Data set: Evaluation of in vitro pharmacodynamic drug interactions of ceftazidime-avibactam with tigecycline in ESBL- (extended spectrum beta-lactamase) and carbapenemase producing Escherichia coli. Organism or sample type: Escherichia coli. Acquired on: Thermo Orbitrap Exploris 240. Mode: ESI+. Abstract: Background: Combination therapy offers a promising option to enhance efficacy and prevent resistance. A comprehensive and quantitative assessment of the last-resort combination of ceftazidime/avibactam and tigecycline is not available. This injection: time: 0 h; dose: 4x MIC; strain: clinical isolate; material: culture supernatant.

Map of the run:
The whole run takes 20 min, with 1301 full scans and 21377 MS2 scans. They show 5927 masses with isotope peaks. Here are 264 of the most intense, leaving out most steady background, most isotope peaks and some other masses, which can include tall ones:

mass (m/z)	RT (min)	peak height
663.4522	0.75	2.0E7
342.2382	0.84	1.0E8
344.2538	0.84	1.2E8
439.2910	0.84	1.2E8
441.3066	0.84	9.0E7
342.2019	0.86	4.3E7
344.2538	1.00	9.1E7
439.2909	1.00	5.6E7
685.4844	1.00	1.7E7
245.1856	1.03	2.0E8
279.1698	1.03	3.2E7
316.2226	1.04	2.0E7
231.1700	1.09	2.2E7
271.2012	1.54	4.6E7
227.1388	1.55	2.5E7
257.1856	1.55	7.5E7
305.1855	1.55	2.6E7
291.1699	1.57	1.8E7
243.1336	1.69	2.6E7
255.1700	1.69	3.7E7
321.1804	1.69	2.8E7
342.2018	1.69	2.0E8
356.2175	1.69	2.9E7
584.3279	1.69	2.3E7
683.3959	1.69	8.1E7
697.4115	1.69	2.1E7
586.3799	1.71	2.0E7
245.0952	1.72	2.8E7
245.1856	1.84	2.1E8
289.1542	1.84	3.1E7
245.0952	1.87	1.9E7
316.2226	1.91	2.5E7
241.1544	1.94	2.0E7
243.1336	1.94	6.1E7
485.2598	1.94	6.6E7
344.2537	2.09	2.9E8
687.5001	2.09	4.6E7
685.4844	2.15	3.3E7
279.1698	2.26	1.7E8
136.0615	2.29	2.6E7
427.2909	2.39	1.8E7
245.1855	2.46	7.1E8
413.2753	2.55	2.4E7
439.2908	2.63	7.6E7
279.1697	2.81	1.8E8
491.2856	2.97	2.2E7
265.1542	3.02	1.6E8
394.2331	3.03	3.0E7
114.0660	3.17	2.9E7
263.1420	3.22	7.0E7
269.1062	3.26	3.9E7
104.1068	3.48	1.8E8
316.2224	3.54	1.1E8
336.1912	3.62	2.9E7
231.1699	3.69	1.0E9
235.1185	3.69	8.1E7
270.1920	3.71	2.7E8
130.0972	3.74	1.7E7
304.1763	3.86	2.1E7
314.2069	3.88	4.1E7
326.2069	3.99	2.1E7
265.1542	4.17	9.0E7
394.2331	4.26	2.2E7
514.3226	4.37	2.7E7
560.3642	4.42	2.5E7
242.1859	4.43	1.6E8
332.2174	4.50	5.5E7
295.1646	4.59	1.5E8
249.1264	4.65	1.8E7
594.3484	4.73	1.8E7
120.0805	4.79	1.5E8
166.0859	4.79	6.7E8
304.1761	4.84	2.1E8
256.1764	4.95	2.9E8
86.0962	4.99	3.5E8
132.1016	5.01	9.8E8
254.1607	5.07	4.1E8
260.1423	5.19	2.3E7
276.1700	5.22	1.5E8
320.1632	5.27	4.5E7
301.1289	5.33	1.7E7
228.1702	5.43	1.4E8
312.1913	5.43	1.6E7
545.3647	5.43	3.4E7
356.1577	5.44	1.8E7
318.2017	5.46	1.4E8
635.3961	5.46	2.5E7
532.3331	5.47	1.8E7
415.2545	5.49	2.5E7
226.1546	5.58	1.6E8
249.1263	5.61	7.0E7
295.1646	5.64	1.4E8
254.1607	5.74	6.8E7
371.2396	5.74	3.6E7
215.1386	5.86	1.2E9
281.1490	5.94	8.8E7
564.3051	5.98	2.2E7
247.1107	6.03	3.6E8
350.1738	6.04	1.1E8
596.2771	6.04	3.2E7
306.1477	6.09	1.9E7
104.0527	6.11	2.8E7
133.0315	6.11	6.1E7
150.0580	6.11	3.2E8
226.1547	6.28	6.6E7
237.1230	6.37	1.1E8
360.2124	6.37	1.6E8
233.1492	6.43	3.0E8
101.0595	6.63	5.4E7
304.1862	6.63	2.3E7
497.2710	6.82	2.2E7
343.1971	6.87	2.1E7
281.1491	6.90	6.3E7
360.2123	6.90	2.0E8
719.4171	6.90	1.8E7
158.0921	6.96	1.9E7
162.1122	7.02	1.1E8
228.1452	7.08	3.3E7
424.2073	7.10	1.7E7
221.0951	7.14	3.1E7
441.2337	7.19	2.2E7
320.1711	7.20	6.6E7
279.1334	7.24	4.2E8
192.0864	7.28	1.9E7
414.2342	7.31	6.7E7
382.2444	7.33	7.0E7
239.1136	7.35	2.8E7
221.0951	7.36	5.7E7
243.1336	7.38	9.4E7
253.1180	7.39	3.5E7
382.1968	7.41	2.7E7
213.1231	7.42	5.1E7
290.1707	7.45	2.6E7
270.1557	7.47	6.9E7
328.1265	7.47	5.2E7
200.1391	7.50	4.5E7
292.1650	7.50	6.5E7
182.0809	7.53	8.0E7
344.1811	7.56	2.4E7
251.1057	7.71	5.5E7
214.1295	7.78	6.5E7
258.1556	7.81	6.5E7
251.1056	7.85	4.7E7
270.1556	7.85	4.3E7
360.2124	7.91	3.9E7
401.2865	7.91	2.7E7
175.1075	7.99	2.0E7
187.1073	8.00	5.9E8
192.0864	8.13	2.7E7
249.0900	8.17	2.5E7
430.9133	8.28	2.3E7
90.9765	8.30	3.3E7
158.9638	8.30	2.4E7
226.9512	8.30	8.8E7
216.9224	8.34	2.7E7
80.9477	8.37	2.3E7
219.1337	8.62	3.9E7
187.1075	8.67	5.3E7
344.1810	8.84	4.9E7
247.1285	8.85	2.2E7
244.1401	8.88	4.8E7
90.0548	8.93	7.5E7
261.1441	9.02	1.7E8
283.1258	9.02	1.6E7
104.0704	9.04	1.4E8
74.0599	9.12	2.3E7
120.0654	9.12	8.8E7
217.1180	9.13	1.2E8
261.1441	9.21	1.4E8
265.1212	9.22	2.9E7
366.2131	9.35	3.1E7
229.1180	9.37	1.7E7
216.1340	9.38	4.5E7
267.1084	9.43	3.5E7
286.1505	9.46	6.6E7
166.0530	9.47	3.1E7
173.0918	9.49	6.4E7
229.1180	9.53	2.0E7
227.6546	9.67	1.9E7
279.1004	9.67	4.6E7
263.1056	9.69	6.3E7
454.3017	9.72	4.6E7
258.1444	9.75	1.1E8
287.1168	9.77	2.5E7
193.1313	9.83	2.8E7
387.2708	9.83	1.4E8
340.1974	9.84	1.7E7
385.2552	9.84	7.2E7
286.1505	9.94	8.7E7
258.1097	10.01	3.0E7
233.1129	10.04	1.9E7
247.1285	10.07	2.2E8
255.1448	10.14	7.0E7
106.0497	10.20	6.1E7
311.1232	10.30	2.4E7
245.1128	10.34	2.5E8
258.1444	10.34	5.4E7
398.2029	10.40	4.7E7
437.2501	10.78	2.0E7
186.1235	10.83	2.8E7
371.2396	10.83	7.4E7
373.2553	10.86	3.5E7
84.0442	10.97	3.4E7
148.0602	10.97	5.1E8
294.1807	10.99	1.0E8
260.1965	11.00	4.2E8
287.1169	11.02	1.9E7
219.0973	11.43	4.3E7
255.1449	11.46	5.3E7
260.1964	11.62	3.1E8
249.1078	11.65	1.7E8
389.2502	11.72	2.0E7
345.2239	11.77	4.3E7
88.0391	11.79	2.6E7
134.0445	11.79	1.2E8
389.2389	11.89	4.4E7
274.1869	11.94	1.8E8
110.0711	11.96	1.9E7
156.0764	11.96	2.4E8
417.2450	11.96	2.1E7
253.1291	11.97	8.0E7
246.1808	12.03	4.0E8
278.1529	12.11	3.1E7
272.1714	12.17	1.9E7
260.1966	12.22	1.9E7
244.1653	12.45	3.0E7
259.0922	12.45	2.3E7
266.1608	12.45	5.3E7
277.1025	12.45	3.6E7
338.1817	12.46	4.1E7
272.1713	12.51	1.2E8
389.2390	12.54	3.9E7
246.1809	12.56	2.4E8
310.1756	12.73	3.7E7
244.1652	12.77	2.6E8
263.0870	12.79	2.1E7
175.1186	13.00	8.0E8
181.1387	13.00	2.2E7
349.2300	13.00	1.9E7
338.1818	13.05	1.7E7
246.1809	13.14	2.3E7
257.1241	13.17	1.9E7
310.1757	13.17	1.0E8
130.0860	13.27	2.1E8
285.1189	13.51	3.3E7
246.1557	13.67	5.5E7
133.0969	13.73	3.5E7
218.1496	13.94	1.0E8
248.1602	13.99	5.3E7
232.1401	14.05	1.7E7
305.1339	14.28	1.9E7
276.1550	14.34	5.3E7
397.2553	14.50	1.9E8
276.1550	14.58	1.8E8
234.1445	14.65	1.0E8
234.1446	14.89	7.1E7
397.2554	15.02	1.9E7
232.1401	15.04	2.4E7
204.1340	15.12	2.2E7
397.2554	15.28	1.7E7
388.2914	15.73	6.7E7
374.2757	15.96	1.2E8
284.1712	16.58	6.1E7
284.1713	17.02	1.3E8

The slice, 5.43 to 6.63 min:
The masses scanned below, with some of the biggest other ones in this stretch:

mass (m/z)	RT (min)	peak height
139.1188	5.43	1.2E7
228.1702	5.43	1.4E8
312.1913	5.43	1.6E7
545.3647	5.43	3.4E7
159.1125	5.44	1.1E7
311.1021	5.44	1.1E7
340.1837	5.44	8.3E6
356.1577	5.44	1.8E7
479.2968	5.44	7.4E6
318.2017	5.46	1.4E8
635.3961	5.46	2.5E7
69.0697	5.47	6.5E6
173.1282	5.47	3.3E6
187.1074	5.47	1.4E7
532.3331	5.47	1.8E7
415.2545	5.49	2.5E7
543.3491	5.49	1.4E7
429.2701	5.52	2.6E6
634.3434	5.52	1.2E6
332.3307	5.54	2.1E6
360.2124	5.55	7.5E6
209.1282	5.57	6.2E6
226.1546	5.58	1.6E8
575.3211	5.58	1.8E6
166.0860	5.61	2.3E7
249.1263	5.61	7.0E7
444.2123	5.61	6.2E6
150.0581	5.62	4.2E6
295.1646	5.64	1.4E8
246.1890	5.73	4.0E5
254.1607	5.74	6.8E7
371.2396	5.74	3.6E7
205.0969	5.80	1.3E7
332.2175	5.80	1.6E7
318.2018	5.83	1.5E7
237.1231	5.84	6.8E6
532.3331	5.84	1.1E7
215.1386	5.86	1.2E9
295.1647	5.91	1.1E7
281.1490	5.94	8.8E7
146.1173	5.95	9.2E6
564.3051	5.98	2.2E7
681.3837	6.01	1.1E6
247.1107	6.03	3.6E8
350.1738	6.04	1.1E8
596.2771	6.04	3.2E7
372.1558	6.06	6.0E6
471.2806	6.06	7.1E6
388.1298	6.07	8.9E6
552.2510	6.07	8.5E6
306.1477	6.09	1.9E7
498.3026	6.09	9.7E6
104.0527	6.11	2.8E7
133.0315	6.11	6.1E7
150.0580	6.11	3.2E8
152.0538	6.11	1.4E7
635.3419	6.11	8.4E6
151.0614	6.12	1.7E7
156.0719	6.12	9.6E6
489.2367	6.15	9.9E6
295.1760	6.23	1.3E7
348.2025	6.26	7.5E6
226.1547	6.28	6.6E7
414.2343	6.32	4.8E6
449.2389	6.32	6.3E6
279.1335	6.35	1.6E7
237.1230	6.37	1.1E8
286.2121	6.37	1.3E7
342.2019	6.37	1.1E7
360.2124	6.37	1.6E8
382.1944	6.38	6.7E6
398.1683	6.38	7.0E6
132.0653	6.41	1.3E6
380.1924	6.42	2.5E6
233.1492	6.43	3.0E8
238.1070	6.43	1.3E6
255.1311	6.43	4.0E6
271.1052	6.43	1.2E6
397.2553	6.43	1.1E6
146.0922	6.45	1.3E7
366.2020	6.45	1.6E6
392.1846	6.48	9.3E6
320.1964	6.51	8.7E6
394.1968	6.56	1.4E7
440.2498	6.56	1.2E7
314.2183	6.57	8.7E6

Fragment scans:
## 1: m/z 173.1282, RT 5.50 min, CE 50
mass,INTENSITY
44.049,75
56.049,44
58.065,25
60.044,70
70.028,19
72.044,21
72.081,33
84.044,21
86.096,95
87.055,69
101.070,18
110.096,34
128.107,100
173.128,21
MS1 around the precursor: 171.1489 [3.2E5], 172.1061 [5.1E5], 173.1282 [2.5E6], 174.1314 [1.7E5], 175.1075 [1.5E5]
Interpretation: Ion formula C8H17N2O2+; adduct and structure open.
Annotated peaks: 44.049 C2H6N+; 56.049 C3H6N+; 58.065 C3H8N+; 60.044 C2H6NO+; 70.028 C3H4NO+; 72.044 C3H6NO+; 72.081 C4H10N+; 84.044 C4H6NO+; 86.096 C5H12N+; 87.055 C3H7N2O+; 101.070 C4H9N2O+; 110.096 C7H12N+; 128.107 C7H14NO+; 173.128 precursor

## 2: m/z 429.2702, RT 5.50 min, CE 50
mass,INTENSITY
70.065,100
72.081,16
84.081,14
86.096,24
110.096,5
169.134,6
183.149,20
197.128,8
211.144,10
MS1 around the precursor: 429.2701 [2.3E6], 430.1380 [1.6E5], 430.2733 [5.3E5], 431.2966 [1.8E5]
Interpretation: C20H37N4O6+; most likely C20H36N4O6 as [M+H]+. No structure assigned. Class: Polypeptides.
Annotated peaks: 70.065 C4H8N+; 72.081 C4H10N+; 84.081 C5H10N+; 86.096 C5H12N+; 110.096 C7H12N+; 169.134 C9H17N2O+; 183.149 C10H19N2O+; 197.128 C10H17N2O2+; 211.144 C11H19N2O2+

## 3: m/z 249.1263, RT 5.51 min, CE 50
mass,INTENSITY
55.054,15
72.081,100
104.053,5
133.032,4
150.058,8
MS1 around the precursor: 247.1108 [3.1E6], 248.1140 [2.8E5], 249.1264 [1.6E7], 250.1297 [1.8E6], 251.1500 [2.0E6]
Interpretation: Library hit: C(N)(C(=O)NC(CCSC)C(=O)O)C(C)C; C10H20N2O3S; [M+H]+.
Annotated peaks: 55.054 C4H7+; 72.081 C4H10N+ valine immonium; 104.053 C4H10NS+; 133.032 C5H9O2S+; 150.058 C5H12NO2S+

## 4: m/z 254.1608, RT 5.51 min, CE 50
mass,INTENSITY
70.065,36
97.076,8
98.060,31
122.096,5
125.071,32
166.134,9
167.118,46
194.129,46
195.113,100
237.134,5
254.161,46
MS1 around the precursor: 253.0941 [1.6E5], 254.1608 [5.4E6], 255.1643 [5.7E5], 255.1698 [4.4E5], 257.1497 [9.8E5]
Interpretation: Ion formula C11H20N5O2+; adduct and structure open. Class: Carboxylic acids and derivatives.
Annotated peaks: 70.065 C4H8N+; 97.076 C5H9N2+; 98.060 C5H8NO+; 122.096 C8H12N+; 125.071 C6H9N2O+; 166.134 C9H16N3+; 167.118 C9H15N2O+; 194.129 C10H16N3O+; 195.113 C10H15N2O2+; 237.134 C11H17N4O2+; 254.161 precursor

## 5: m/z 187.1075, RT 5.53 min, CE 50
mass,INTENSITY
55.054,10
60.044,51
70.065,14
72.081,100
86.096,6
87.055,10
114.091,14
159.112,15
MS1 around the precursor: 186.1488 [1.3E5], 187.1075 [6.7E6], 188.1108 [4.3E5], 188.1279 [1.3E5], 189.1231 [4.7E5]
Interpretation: Ion formula C8H15N2O3+; adduct and structure open. Class: Carboxylic acids and derivatives. Possibly formed in the source.
Annotated peaks: 55.054 C4H7+; 60.044 C2H6NO+; 70.065 C4H8N+; 72.081 C4H10N+; 86.096 C5H12N+; 87.055 C3H7N2O+; 114.091 C6H12NO+; 159.112 C7H15N2O2+

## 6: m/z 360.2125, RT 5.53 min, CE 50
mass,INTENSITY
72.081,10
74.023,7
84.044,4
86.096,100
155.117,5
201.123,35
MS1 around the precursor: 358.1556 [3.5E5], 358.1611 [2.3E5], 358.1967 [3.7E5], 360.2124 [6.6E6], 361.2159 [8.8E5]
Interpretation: C16H30N3O6+; most likely C16H29N3O6 as [M+H]+. No structure assigned.
Annotated peaks: 72.081 C4H10N+; 74.023 C2H4NO2+; 84.044 C4H6NO+; 86.096 C5H12N+; 155.117 C8H15N2O+; 201.123 C9H17N2O3+

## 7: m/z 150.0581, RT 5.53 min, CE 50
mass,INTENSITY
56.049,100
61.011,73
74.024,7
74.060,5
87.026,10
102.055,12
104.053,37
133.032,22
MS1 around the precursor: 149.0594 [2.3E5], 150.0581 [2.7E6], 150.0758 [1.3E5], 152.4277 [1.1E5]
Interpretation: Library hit: Methionine; C5H11NO2S; [M+H]+; CSCCC(N)C(=O)O.
Annotated peaks: 56.049 C3H6N+; 61.011 C2H5S+; 74.024 C2H4NO2+; 74.060 C3H8NO+; 87.026 C4H7S+; 102.055 C4H8NO2+; 104.053 C4H10NS+; 133.032 C5H9O2S+

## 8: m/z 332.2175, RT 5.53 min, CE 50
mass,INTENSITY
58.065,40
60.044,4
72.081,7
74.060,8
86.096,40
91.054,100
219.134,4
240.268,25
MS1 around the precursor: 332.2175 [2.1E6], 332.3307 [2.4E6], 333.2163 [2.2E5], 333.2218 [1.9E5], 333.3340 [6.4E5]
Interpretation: C15H30N3O5+; most likely C15H29N3O5 as [M+H]+. No structure assigned.
Chance of each structure for C15H29N3O5 [M+H]+: Ile-Thr-Val, CCC(C)C(N)C(=O)NC(C(=O)NC(C(=O)O)C(C)C)C(C)O, p=0.50; Leu-Thr-Val, CC(C)CC(N)C(=O)NC(C(=O)NC(C(=O)O)C(C)C)C(C)O, p=0.08; none of these, p=0.42
Annotated peaks: 58.065 C3H8N+; 60.044 C2H6NO+; 72.081 C4H10N+; 74.060 C3H8NO+; 86.096 C5H12N+; 91.054 C7H7+; 219.134 C9H19N2O4+

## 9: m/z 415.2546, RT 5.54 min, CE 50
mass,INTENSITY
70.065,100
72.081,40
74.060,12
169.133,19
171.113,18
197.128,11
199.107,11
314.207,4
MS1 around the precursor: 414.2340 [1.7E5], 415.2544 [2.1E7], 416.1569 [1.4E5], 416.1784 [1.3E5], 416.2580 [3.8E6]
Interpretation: C19H35N4O6+; most likely C19H34N4O6 as [M+H]+. No structure assigned. Class: Polypeptides.
Chance of each structure for C19H34N4O6 [M+H]+: CC(C)C(NC(=O)C(NC(=O)C1CCCN1C(=O)C(N)C(C)O)C(C)C)C(=O)O (in silico), p=0.21; none of these, p=0.79
Annotated peaks: 70.065 C4H8N+; 72.081 C4H10N+; 74.060 C3H8NO+; 169.133 C9H17N2O+; 171.113 C8H15N2O2+; 197.128 C10H17N2O2+; 199.107 C9H15N2O3+; 314.207 C15H28N3O4+

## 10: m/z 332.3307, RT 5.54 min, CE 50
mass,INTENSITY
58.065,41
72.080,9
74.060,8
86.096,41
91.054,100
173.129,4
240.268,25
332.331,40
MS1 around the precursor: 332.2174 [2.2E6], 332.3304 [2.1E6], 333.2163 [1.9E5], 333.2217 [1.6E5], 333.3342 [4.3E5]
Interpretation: Benzyl-dimethyl-tetradecylammonium, CCCCCCCCCCCCCC[N+](C)(C)Cc1ccccc1 or a close isomer (C23H42N, [M]+). Class: Benzene and substituted derivatives.
Annotated peaks: 58.065 C3H8N+; 72.080 C4H10N+; 86.096 C5H12N+; 91.054 C7H7+; 240.268 C16H34N+; 332.331 precursor

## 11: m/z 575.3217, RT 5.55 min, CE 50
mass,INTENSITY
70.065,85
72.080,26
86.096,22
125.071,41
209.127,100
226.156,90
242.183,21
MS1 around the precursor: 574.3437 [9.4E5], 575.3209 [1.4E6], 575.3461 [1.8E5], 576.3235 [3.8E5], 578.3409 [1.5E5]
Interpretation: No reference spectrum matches. No confident formula. Low-mass fragments fit 125.071 C6H9N2O+, 86.096 C5H12N+, 72.080 C4H10N+, 70.065 C4H8N+. Commonly read as 86.096 (leucine or isoleucine immonium), 70.065 (proline immonium), though other structures fit.

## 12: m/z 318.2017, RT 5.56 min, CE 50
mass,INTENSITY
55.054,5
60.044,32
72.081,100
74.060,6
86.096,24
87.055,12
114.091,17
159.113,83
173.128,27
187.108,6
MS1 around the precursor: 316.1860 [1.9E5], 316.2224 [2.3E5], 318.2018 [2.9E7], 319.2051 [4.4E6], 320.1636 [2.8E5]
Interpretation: C14H28N3O5+; most likely C14H27N3O5 as [M+H]+. No structure assigned. Class: Carboxylic acids and derivatives.
Chance of each structure for C14H27N3O5 [M+H]+: Ser-Val-Leu, CC(C)CC(NC(=O)C(NC(=O)C(N)CO)C(C)C)C(=O)O, p=0.12; Ser-Leu-Val, CC(C)CC(NC(=O)C(N)CO)C(=O)NC(C(=O)O)C(C)C, p=0.06; Ser-Val-Ile, CCC(C)C(NC(=O)C(NC(=O)C(N)CO)C(C)C)C(=O)O, p=0.04; none of these, p=0.78
Annotated peaks: 55.054 C4H7+; 60.044 C2H6NO+; 72.081 C4H10N+; 74.060 C3H8NO+; 86.096 C5H12N+; 87.055 C3H7N2O+; 114.091 C6H12NO+; 159.113 C7H15N2O2+; 173.128 C8H17N2O2+; 187.108 C8H15N2O3+

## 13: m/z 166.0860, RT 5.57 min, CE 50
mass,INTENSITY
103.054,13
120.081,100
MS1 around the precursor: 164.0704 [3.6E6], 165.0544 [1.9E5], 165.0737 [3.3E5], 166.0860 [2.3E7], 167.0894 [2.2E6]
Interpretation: Neutral formula C9H11NO2 ([M+H]+); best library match Phenylalanine, SMILES NC(Cc1ccccc1)C(=O)O.
Annotated peaks: 103.054 C8H7+; 120.081 C8H10N+

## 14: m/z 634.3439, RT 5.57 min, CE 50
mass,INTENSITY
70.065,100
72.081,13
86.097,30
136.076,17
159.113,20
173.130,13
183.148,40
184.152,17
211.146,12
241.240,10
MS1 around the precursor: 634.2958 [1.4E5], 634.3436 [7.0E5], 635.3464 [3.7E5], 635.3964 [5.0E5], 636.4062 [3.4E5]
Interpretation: Ion formula C31H48N5O9+; adduct and structure open. Class: Polypeptides.
Annotated peaks: 70.065 C4H8N+; 72.081 C4H10N+; 86.097 C5H12N+; 136.076 C8H10NO+; 159.113 C7H15N2O2+; 183.148 C10H19N2O+

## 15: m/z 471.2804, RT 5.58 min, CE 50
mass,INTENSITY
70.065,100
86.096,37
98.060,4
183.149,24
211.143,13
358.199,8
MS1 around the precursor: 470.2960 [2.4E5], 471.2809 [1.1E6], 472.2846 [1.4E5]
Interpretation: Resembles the [M+H]+ spectrum of diprotin A (CCC(C)C(N)C(=O)N1CCCC1C(=O)NC(C(=O)O)C(C)CC, m/z 342.2387); the precursor differs by +C5H7NO3. Formula C22H38N4O7, [M+H]+. Treat the relationship as a lead only.
Annotated peaks: 70.065 C4H8N+; 86.096 C5H12N+; 98.060 C5H8NO+; 183.149 C10H19N2O+; 211.143 C11H19N2O2+

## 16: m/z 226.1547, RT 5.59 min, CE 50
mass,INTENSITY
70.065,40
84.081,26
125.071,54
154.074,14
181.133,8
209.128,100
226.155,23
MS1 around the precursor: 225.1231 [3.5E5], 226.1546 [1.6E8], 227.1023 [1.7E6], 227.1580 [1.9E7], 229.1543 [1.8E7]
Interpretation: Ion formula C11H20N3O2+; adduct and structure open. Class: Carboxylic acids and derivatives.
Annotated peaks: 70.065 C4H8N+; 84.081 C5H10N+; 125.071 C6H9N2O+; 154.074 C7H10N2O2+•; 181.133 C10H17N2O+; 209.128 C11H17N2O2+; 226.155 precursor

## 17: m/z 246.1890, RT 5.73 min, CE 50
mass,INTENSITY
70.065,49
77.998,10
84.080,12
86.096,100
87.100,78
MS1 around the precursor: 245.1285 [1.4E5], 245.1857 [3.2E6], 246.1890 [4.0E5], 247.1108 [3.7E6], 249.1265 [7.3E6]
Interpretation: Tentatively H-Leu-Ile-OH, CCC(C)C(NC(=O)C(N)CC(C)C)C(=O)O or a related isomer (C12H24N2O3, [M+H]+). Class: Carboxylic acids and derivatives. What was isolated is the M+1 isotope of that ion.

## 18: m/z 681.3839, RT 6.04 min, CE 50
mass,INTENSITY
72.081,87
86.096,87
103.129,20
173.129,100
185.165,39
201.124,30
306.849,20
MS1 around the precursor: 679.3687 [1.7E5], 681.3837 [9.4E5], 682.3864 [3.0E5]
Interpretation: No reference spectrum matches. No confident formula. Low-mass fragments fit 173.129 C8H17N2O2+, 86.096 C5H12N+, 72.081 C4H10N+. Commonly read as 86.096 (leucine or isoleucine immonium), though other structures fit.

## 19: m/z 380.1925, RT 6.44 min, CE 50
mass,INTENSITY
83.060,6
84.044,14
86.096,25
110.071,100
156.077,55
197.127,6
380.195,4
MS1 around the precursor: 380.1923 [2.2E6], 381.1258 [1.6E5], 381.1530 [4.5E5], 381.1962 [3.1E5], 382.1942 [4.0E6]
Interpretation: Best ion formula, uncertain: C17H26N5O5+.
Annotated peaks: 83.060 C4H7N2+; 84.044 C4H6NO+; 86.096 C5H12N+; 110.071 C5H8N3+; 156.077 C6H10N3O2+; 380.195 precursor

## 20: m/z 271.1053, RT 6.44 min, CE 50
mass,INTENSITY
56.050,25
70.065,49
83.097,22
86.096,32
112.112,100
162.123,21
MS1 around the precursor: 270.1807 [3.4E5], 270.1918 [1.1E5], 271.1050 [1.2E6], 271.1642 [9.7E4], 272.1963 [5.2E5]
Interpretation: C10H20KN2O4+; most likely C10H20N2O4 as [M+K]+. No structure assigned. Class: Carboxylic acids and derivatives. This ion alone may not settle the call.
Annotated peaks: 56.050 C3H6N+; 70.065 C4H8N+; 86.096 C5H12N+; 112.112 C7H14N+

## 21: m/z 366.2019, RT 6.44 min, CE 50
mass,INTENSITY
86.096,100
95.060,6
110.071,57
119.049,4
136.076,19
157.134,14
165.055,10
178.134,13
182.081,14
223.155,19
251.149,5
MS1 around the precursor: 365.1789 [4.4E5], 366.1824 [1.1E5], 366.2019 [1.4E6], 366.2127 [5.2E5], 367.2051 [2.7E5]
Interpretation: C18H28N3O5+; most likely C18H27N3O5 as [M+H]+. No structure assigned.
Chance of each structure for C18H27N3O5 [M+H]+: Leu-Ala-Tyr, CC(C)CC(N)C(=O)NC(C)C(=O)NC(Cc1ccc(O)cc1)C(=O)O, p=0.16; Ile-Ala-Tyr, CCC(C)C(N)C(=O)NC(C)C(=O)NC(Cc1ccc(O)cc1)C(=O)O, p=0.10; none of these, p=0.74
Annotated peaks: 86.096 C5H12N+; 95.060 C5H7N2+; 110.071 C5H8N3+; 119.049 C8H7O+; 136.076 C8H10NO+; 157.134 C8H17N2O+; 165.055 C9H9O3+; 178.134 C10H16N3+; 182.081 C9H12NO3+

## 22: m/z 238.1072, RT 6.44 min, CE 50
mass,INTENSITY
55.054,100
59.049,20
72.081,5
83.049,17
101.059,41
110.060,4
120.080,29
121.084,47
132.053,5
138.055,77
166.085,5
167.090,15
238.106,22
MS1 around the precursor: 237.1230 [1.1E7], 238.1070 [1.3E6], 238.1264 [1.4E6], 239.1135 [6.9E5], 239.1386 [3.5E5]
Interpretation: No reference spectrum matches. No confident formula. Low-mass fragments fit 138.055 C7H8NO2+, 120.080 C8H10N+, 101.059 C5H9O2+, 83.049 C5H7O+, 59.049 C3H7O+, 55.054 C4H7+. Commonly read as 120.080 (phenylalanine immonium), though other structures fit. The spectrum may be mixed.

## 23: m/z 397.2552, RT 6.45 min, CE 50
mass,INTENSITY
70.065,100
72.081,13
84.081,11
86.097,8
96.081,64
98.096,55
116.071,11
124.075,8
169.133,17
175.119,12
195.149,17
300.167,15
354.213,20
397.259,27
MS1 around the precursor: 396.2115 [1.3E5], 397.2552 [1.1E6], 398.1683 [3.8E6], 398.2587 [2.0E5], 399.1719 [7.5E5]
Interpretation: Best ion formula, uncertain: C18H33N6O4+.
Annotated peaks: 70.065 C4H8N+; 72.081 C4H10N+; 84.081 C5H10N+; 86.097 C5H12N+; 96.081 C6H10N+; 98.096 C6H12N+; 116.071 C5H10NO2+; 124.075 C7H10NO+; 169.133 C9H17N2O+; 175.119 C6H15N4O2+; 195.149 C11H19N2O+; 354.213 C16H28N5O4+; 397.259 precursor

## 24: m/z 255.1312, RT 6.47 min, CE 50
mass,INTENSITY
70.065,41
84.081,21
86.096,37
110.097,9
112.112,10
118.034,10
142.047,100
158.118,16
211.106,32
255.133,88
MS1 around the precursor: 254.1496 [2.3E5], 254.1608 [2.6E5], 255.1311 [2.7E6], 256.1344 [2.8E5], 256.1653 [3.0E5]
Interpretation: Comes out with scan 20, and together they fit one molecule, C10H20N2O4, as [M+K]+ there and [M+Na]+ here. From this scan alone: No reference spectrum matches. Formula candidates: C10H20N2NaO4+ 0.47. Low-mass fragments fit 158.118 C8H16NO2+, 112.112 C7H14N+, 110.097 C7H12N+, 86.096 C5H12N+, 84.081 C5H10N+, 70.065 C4H8N+. Commonly read as 86.096 (leucine or isoleucine immonium), 84.081 (lysine or pipecolate immonium), 70.065 (proline immonium), though other structures fit.

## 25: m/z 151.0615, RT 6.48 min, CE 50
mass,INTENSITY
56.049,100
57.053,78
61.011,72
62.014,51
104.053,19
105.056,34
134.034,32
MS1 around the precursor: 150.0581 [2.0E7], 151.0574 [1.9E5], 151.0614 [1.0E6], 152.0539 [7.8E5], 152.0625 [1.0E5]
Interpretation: Ion formula C5H12NO2S+; adduct and structure open. What was isolated is the M+1 isotope of that ion.

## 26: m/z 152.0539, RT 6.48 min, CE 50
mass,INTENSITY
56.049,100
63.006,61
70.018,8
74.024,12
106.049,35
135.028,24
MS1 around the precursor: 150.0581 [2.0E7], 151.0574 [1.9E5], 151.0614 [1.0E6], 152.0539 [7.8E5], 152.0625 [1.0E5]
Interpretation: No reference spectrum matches. No confident formula. Neutral losses: NH3 to 135.028, CH2O2 to 106.049.

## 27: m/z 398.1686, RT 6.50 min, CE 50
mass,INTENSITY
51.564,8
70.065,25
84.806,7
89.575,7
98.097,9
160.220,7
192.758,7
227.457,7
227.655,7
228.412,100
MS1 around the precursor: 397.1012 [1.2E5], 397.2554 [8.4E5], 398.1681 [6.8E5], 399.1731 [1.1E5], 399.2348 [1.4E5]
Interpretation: Best ion formula, uncertain: C19H25N3NaO5+. This ion alone may not settle the call. Much of the strong signal is not assigned to this ion.

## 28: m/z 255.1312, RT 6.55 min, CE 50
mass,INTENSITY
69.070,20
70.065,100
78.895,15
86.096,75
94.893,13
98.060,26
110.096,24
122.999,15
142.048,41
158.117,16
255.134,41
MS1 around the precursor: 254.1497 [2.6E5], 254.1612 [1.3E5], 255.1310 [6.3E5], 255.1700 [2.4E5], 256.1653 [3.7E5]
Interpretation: Comes out with scan 20, and the two masses fit one molecule, C10H20N2O4, as [M+K]+ there and [M+Na]+ here. So this ion is probably C10H20N2NaO4+.
Annotated peaks: 69.070 C5H9+; 70.065 C4H8N+; 86.096 C5H12N+; 98.060 C5H8NO+; 110.096 C7H12N+; 142.048 C4H9NNaO3+; 158.117 C8H16NO2+; 255.134 precursor

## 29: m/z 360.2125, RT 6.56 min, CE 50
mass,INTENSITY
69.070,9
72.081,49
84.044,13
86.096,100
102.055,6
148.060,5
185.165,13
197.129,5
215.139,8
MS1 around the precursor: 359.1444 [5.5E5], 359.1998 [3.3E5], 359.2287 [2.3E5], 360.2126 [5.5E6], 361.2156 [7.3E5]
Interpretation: Tentatively Ile-Val-Glu, CCC(C)C(N)C(=O)NC(C(=O)NC(CCC(=O)O)C(=O)O)C(C)C or a related isomer (C16H29N3O6, [M+H]+). Class: Polypeptides.
Chance of each structure for C16H29N3O6 [M+H]+: Ile-Val-Glu, CCC(C)C(N)C(=O)NC(C(=O)NC(CCC(=O)O)C(=O)O)C(C)C, p=0.42; Leu-Val-Glu, CC(C)CC(N)C(=O)NC(C(=O)NC(CCC(=O)O)C(=O)O)C(C)C, p=0.06; Val-Ile-Glu, CCC(C)C(NC(=O)C(N)C(C)C)C(=O)NC(CCC(=O)O)C(=O)O, p=0.04; none of these, p=0.48
Annotated peaks: 69.070 C5H9+; 72.081 C4H10N+; 84.044 C4H6NO+; 86.096 C5H12N+; 102.055 C4H8NO2+; 148.060 C5H10NO4+; 185.165 C10H21N2O+; 197.129 C10H17N2O2+; 215.139 C10H19N2O3+

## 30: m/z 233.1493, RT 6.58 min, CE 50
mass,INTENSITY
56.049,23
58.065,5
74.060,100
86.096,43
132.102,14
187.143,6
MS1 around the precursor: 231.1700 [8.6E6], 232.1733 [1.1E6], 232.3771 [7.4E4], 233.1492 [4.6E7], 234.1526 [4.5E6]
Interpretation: Comes out with scan 20, and together they fit one molecule, C10H20N2O4, as [M+K]+ there and [M+H]+ here. So this ion is probably C10H21N2O4+.
Annotated peaks: 56.049 C3H6N+; 58.065 C3H8N+; 74.060 C3H8NO+; 86.096 C5H12N+; 132.102 C6H14NO2+; 187.143 C9H19N2O2+

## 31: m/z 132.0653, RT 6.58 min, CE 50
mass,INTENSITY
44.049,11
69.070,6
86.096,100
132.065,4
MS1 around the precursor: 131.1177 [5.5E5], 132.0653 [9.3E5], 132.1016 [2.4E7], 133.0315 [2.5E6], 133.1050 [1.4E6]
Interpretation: Ion formula C5H10NO3+; adduct and structure open. Much of the strong signal is not assigned to this ion. The spectrum may be mixed.

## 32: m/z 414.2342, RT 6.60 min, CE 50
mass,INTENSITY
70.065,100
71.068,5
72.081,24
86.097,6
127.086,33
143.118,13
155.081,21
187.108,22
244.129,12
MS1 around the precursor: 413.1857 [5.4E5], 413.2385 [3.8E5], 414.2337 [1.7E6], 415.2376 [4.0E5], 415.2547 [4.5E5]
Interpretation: Tentatively CC(N)C(=O)NC(C(=O)NCC(=O)N1CCCC1C(=O)NC(C)C(=O)O)C(C)C or a related isomer (C18H31N5O6, [M+H]+). Class: Polypeptides.
Chance of each structure for C18H31N5O6 [M+H]+: CC(N)C(=O)NC(C(=O)NCC(=O)N1CCCC1C(=O)NC(C)C(=O)O)C(C)C, p=0.39; CC(NC(=O)C1CCCN1C(=O)CNC(=O)C(C)NC(=O)C(N)C(C)C)C(=O)O (in silico), p=0.03; none of these, p=0.58
Annotated peaks: 70.065 C4H8N+; 72.081 C4H10N+; 86.097 C5H12N+; 127.086 C6H11N2O+; 143.118 C7H15N2O+; 155.081 C7H11N2O2+; 187.108 C8H15N2O3+; 244.129 C10H18N3O4+

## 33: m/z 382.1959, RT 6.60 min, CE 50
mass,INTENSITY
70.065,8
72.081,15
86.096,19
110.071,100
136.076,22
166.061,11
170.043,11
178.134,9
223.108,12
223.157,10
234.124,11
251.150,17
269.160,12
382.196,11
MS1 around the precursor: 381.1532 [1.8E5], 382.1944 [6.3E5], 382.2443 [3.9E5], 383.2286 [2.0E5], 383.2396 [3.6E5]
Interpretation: Appears at about the same time as scan 29, and together they fit one molecule, C16H29N3O6, as [M+H]+ there and [M+Na]+ here. Going by this scan only: Tentatively Thr-Val-Tyr, CC(C)C(NC(=O)C(N)C(C)O)C(=O)NC(Cc1ccc(O)cc1)C(=O)O or a related isomer (C18H27N3O6, [M+H]+).
Chance of each structure for C18H27N3O6 [M+H]+: Thr-Val-Tyr, CC(C)C(NC(=O)C(N)C(C)O)C(=O)NC(Cc1ccc(O)cc1)C(=O)O, p=0.36; none of these, p=0.64
Annotated peaks: 70.065 C4H8N+; 72.081 C4H10N+; 86.096 C5H12N+; 110.071 C5H8N3+; 136.076 C8H10NO+; 166.061 C7H8N3O2+; 178.134 C10H16N3+; 223.108 C11H15N2O3+; 223.157 C13H21NO2+•; 234.124 C12H16N3O2+; 382.196 precursor

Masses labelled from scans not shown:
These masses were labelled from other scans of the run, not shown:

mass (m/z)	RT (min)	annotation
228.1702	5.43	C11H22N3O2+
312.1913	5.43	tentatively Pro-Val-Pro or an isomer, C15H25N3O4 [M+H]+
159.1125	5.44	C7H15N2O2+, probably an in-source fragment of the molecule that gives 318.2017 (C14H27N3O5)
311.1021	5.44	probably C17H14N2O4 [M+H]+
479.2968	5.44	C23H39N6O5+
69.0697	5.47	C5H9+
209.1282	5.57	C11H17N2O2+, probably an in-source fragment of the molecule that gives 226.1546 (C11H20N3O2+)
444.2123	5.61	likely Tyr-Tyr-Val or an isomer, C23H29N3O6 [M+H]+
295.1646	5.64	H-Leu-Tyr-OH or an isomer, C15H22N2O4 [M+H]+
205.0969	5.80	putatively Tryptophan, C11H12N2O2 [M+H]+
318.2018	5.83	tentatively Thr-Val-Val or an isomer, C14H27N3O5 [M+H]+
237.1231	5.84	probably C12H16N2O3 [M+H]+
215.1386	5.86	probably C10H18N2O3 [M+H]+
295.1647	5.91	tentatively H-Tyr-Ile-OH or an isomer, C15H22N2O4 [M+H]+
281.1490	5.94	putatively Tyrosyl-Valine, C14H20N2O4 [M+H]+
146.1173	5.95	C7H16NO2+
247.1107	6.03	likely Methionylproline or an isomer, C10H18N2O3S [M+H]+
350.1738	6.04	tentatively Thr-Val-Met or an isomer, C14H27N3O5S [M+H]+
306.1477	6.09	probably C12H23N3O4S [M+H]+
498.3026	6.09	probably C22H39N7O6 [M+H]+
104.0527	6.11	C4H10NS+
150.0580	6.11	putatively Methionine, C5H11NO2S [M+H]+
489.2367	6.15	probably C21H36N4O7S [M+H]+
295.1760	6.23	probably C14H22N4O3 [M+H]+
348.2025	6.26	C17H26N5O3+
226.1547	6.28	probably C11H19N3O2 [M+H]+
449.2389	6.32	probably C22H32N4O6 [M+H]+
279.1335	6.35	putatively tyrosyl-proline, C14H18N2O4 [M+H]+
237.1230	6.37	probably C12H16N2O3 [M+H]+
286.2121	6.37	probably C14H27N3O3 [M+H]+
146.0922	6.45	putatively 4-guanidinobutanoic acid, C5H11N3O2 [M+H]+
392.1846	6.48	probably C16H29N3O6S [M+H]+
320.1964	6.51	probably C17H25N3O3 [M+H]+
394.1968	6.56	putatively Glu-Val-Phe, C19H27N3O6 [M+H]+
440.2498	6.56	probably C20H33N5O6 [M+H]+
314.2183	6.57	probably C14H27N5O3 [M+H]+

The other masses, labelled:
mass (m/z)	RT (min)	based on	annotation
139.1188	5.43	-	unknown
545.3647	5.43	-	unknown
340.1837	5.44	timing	probably [M+Na]+ of the molecule that gives 318.2017 (C14H27N3O5)
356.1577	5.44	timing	probably [M+K]+ of the molecule that gives 318.2017 (C14H27N3O5)
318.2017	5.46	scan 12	probably C14H27N3O5 [M+H]+
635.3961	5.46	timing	probably [2M+H]+ of the molecule that gives 318.2017 (C14H27N3O5)
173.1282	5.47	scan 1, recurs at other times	C8H17N2O2+ (perhaps background, or a peak's tail)
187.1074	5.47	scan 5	C8H15N2O3+
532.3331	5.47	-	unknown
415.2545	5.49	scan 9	probably C19H34N4O6 [M+H]+
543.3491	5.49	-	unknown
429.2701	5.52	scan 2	probably C20H36N4O6 [M+H]+
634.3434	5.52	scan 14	C31H48N5O9+
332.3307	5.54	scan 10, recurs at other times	Benzyl-dimethyl-tetradecylammonium or an isomer, C23H42N [M]+, usually a lab contaminant (perhaps background, or a peak's tail)
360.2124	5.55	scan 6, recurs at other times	probably C16H29N3O6 [M+H]+ (perhaps background, or a peak's tail)
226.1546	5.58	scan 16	C11H20N3O2+
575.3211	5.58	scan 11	unknown
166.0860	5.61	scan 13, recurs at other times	putatively Phenylalanine, C9H11NO2 [M+H]+ (perhaps background, or a peak's tail)
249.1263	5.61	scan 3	putatively CSCCC(NC(=O)C(N)C(C)C)C(=O)O, C10H20N2O3S [M+H]+
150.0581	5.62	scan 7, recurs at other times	putatively Methionine, C5H11NO2S [M+H]+ (perhaps background, or a peak's tail)
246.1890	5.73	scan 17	perhaps an isotope peak of C12H25N2O3+
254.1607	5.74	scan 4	C11H20N5O2+
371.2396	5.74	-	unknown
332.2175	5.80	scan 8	probably C15H29N3O5 [M+H]+
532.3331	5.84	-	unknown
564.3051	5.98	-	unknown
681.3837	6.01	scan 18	unknown
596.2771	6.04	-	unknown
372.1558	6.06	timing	probably [M+Na]+ of the molecule that gives 350.1738 (tentatively Thr-Val-Met or an isomer)
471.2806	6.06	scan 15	probably C22H38N4O7 [M+H]+
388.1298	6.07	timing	probably [M+K]+ of the molecule that gives 350.1738 (tentatively Thr-Val-Met or an isomer)
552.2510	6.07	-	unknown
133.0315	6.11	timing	probably [M+H-NH3]+ of the molecule that gives 150.0580 (putatively Methionine)
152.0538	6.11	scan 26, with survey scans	probably an isotope peak of 150.0580
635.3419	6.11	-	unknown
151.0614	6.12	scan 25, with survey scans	probably an isotope peak of 150.0580
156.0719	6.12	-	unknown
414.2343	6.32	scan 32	tentatively CC(N)C(=O)NC(C(=O)NCC(=O)N1CCCC1C(=O)NC(C)C(=O)O)C(C)C or an isomer, C18H31N5O6 [M+H]+
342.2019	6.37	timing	probably [M+H-H2O]+ of the molecule that gives 360.2124 (tentatively Ile-Val-Glu or an isomer)
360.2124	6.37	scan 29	tentatively Ile-Val-Glu or an isomer, C16H29N3O6 [M+H]+
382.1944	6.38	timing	probably [M+Na]+ of the molecule that gives 360.2124 (tentatively Ile-Val-Glu or an isomer)
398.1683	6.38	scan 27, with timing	tentatively C19H25N3NaO5+ (the spectrum may be mixed), though it may just be [M+K]+ of the molecule that gives 360.2124 (tentatively Ile-Val-Glu or an isomer)
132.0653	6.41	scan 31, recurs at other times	probably C5H10NO3+ (the spectrum may be mixed) (perhaps background, or a peak's tail)
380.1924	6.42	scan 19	tentatively C17H26N5O5+
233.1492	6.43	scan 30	probably C10H20N2O4 [M+H]+
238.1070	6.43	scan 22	unknown
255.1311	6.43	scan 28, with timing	probably [M+Na]+ of the molecule that gives 233.1492 (C10H20N2O4)
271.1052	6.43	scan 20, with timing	probably [M+K]+ of the molecule that gives 233.1492 (C10H20N2O4)
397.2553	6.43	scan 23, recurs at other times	tentatively C18H33N6O4+ (perhaps background, or a peak's tail)
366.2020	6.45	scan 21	probably C18H27N3O5 [M+H]+

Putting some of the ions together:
- At 5.46 min, 5 masses probably come from one molecule, C14H27N3O5: 318.2017 [M+H]+, 340.1837 [M+Na]+, 356.1577 [M+K]+, 635.3961 [2M+H]+ and 159.1125 fragment.
- At 6.04 min, 3 masses probably come from one molecule, tentatively Thr-Val-Met or an isomer (C14H27N3O5S): 350.1738 [M+H]+, 372.1558 [M+Na]+ and 388.1298 [M+K]+.
- At 6.11 min, 2 masses probably come from one molecule, putatively Methionine (C5H11NO2S): 150.0580 [M+H]+ and 133.0315 [M+H-NH3]+.
- At 6.37 min, 3 masses probably come from one molecule, tentatively Ile-Val-Glu or an isomer (C16H29N3O6): 360.2124 [M+H]+, 382.1944 [M+Na]+ and 342.2019 [M+H-H2O]+.
- At 6.43 min, 3 masses probably come from one molecule, C10H20N2O4: 233.1492 [M+H]+, 255.1311 [M+Na]+ and 271.1052 [M+K]+.